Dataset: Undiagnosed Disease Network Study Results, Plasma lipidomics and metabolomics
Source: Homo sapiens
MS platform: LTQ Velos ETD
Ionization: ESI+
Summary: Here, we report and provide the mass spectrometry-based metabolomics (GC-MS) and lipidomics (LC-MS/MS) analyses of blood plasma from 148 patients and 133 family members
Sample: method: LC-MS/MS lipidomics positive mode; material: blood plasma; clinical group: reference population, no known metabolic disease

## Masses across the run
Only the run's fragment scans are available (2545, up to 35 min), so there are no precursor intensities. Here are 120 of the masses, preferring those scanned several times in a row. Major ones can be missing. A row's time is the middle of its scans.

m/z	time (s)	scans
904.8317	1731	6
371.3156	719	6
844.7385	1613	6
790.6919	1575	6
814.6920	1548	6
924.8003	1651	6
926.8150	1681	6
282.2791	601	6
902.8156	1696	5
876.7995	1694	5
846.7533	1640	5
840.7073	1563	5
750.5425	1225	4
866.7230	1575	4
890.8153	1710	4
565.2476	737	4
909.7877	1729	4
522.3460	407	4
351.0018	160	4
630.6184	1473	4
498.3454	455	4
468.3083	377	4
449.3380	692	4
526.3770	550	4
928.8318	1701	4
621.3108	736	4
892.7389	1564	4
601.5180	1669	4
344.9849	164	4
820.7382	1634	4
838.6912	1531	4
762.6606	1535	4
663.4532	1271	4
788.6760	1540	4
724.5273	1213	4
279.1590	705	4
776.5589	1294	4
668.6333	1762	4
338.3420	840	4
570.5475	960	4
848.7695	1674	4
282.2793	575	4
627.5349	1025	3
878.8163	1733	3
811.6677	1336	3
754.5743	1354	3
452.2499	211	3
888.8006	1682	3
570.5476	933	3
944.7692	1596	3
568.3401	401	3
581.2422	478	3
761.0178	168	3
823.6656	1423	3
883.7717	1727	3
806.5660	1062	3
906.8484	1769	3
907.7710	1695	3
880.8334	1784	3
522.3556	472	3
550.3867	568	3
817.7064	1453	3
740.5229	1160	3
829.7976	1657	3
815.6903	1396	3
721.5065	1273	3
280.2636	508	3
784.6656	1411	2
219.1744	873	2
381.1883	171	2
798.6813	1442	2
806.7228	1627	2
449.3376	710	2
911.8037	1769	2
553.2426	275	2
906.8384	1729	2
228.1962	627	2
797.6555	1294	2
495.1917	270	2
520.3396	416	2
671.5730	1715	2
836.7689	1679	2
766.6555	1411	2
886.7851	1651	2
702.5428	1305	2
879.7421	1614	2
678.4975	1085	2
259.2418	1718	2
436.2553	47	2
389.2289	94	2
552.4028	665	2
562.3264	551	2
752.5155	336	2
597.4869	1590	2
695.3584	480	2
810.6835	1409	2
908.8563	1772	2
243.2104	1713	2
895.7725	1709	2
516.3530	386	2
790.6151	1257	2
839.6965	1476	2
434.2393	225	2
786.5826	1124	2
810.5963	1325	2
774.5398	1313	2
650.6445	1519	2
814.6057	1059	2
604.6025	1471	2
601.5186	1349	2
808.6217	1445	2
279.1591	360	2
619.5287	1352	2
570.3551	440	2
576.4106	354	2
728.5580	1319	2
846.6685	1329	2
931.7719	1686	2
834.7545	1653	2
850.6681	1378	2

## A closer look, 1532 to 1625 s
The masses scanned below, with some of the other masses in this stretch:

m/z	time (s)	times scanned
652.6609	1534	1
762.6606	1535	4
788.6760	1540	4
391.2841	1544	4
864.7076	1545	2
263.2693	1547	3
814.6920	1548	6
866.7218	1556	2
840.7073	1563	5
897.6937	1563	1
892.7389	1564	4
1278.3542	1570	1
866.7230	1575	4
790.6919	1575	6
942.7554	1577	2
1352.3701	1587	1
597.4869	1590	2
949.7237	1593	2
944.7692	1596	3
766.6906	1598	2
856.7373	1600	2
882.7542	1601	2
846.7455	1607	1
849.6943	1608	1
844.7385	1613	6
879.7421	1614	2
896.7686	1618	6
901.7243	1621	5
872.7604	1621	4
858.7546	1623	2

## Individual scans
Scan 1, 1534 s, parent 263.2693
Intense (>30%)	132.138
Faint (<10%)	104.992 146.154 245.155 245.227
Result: Best ion formula, uncertain: C14H35N2O2+. (p = 0.74).
Assigned peaks: 132.138: C7H18NO+ (C7H17NO lost)

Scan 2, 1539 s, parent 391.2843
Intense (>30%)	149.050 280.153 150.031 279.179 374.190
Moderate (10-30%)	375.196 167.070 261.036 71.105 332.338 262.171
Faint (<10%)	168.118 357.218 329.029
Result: Best ion formula, uncertain: C24H39O4+. Some main peaks are unassigned, so the spectrum may be mixed.

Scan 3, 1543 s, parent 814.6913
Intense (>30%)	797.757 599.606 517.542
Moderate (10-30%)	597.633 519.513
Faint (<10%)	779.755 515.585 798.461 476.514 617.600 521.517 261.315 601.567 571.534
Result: Composition C51H92NO6+; not identified further. This scan alone may not settle the call.

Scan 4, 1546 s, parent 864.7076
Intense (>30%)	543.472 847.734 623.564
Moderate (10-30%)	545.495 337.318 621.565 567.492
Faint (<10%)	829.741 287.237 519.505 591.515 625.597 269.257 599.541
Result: Best ion formula, uncertain: C55H94NO6+. Some main peaks are unassigned, so the spectrum may be mixed.

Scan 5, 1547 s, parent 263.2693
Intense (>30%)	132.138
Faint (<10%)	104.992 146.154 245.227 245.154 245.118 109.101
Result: Best ion formula, uncertain: C14H35N2O2+. (p = 0.74).
Assigned peaks: 132.138: C7H18NO+ (C7H17NO lost)

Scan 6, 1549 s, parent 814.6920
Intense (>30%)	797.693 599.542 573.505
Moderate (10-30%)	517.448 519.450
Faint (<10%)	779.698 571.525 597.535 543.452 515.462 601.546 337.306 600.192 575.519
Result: Best ion formula, uncertain: C51H92NO6+. This scan alone may not settle the call. (p = 0.71).
Assigned peaks: 797.693: C51H91NO5+•; 599.542: C40H71O3+; 517.448: C30H61O6+

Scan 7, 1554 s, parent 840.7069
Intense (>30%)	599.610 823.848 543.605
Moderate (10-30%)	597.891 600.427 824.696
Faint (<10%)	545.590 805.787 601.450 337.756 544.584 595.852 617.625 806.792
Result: Best ion formula, uncertain: C53H94NO6+.

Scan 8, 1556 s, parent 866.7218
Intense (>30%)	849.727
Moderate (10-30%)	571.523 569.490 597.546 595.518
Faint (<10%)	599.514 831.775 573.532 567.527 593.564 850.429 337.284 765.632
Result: Composition C55H96NO6+; not identified further. This scan alone may not settle the call.

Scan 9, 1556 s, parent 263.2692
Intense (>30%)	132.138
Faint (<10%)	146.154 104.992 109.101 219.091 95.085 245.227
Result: Best ion formula, uncertain: C14H35N2O2+. (p = 0.74).
Assigned peaks: 132.138: C7H18NO+ (C7H17NO lost)

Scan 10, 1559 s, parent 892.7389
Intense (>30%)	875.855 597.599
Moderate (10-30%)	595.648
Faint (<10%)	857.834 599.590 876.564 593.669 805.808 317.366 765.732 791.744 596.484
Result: Best ion formula, uncertain: C57H98NO6+. Some main peaks are unassigned, so the spectrum may be mixed.

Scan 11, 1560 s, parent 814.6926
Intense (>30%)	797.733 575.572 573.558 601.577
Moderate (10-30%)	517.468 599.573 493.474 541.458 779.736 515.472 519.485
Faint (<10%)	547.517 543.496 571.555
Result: Best ion formula, uncertain: C51H92NO6+.

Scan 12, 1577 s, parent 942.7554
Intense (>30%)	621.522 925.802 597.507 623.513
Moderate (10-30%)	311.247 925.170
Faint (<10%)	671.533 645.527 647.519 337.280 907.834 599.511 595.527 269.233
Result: Best ion formula, uncertain: C61H100NO6+. This scan alone may not settle the call.

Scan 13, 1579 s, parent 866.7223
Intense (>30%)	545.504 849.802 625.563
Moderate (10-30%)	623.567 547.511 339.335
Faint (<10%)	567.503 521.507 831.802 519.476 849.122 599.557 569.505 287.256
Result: Best ion formula, uncertain: C55H96NO6+. (p = 0.80). Likely class: Glycerolipids.
Assigned peaks: 599.557: C44H71+; 547.511: C39H65N+•; 521.507: C38H65+; 519.476: C34H63O3+

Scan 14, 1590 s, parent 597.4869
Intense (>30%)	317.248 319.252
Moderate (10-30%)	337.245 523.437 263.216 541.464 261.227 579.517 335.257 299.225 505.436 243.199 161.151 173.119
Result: Best ion formula, uncertain: C39H65O4+. This scan alone may not settle the call.

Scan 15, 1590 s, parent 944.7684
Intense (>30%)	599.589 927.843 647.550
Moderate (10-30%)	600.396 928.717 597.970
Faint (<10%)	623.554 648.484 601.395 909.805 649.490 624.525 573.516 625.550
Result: Best ion formula, uncertain: C61H102NO6+. This scan alone may not settle the call.

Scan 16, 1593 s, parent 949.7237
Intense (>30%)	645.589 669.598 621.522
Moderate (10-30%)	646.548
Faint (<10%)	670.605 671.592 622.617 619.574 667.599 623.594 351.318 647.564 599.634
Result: Composition C61H98NaO6+; not identified further. (p = 0.91). Likely class: Glycerolipids. This scan alone may not settle the call.
Assigned peaks: 669.598: C48H77O+

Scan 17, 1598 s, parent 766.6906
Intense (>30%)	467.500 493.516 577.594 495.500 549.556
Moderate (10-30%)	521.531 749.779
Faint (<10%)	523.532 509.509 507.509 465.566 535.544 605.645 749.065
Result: Best ion formula, uncertain: C47H92NO6+.

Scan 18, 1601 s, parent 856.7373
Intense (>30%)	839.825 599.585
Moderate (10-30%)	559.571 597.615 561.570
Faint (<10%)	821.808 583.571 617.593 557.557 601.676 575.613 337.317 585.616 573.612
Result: Best ion formula, uncertain: C54H98NO6+.

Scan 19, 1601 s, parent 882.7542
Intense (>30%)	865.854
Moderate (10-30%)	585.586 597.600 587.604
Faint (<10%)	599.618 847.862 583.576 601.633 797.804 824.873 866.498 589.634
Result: Best ion formula, uncertain: C56H100NO6+. Some main peaks are unassigned, so the spectrum may be mixed.

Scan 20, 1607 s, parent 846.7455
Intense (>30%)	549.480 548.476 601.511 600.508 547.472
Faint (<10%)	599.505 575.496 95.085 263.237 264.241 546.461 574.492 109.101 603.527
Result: Composition C53H98NO6+; not identified further. What was isolated is the M+2 isotope of that ion.

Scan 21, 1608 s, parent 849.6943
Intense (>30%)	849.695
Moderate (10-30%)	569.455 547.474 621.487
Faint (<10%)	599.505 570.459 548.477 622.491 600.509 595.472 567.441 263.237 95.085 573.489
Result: Best ion formula, uncertain: C53H94NaO6+.
Assigned peaks: 849.695: C53H94NaO6+ (precursor); 621.487: C39H66NaO4+; 599.505: C39H67O4+; 573.489: C37H65O4+; 567.441: C37H59O4+; 547.474: C35H63O4+; 263.237: C18H31O+; 95.085: C7H11+

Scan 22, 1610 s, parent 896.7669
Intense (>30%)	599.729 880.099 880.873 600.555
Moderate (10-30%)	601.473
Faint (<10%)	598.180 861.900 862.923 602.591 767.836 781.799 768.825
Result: Composition C57H102NO6+; not identified further. This scan alone may not settle the call. Some main peaks are unassigned, so the spectrum may be mixed.

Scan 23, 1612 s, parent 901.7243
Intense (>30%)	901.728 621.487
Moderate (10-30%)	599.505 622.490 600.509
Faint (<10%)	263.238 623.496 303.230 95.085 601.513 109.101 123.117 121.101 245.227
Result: Best ion formula, uncertain: C57H98NaO6+.
Assigned peaks: 901.728: C57H98NaO6+ (precursor); 599.505: C39H67O4+; 303.230: C18H32NaO2+; 263.238: C18H31O+; 95.085: C7H11+

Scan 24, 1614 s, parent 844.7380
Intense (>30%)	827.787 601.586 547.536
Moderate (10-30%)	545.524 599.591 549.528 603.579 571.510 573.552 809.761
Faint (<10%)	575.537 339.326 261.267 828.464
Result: Best ion formula, uncertain: C53H98NO6+.

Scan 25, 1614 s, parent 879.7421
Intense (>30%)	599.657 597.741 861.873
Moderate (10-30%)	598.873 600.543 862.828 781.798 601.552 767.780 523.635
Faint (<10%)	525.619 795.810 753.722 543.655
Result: Composition C57H99O6+; not identified further. This scan alone may not settle the call. Some main peaks are unassigned, so the spectrum may be mixed.

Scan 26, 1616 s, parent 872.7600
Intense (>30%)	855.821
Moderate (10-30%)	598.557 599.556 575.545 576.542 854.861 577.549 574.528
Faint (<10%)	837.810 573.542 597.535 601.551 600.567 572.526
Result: Composition C55H100NO6+; not identified further. What was isolated is the M+2 isotope of that ion.

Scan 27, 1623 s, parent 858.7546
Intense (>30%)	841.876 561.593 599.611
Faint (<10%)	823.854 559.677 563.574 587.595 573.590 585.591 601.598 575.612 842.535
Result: Composition C54H100NO6+; not identified further. This scan alone may not settle the call. Some main peaks are unassigned, so the spectrum may be mixed.

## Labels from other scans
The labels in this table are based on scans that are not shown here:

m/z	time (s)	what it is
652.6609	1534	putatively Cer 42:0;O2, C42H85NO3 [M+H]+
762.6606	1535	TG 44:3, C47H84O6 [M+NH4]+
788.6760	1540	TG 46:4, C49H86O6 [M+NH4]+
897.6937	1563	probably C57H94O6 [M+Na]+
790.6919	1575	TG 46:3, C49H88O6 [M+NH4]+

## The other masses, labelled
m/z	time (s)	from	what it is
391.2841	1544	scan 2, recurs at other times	tentatively C24H39O4+ (the spectrum may be mixed) (perhaps background, or a peak's tail)
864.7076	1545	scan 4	tentatively C55H94NO6+ (the spectrum may be mixed)
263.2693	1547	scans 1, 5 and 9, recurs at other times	tentatively C14H35N2O2+ (perhaps background, or a peak's tail)
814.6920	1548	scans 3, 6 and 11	probably C51H92NO6+
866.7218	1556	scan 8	probably C55H96NO6+
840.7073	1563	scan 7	tentatively C53H94NO6+
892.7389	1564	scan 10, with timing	probably [M+NH4]+ of the molecule that gives 897.6937 (C57H94O6)
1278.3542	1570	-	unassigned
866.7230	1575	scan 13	tentatively C55H96NO6+
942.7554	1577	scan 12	tentatively C61H100NO6+
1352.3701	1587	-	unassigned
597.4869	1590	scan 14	tentatively C39H65O4+
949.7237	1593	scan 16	probably C61H98NaO6+
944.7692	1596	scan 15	tentatively C61H102NO6+
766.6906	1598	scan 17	tentatively C47H92NO6+
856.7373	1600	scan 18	tentatively C54H98NO6+
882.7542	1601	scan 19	tentatively C56H100NO6+ (the spectrum may be mixed)
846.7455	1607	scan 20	perhaps an isotope peak of C53H98NO6+
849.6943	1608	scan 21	tentatively C53H94NaO6+
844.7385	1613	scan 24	tentatively C53H98NO6+
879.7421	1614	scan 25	probably C57H99O6+ (the spectrum may be mixed)
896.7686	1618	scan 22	probably C57H102NO6+ (the spectrum may be mixed)
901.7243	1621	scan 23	tentatively C57H98NaO6+
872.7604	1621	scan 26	perhaps an isotope peak of C55H100NO6+
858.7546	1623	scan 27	probably C54H100NO6+ (the spectrum may be mixed)

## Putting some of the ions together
- At 1563 s, 2 masses probably come from one molecule, C57H94O6: 897.6937 [M+Na]+ and 892.7389 [M+NH4]+.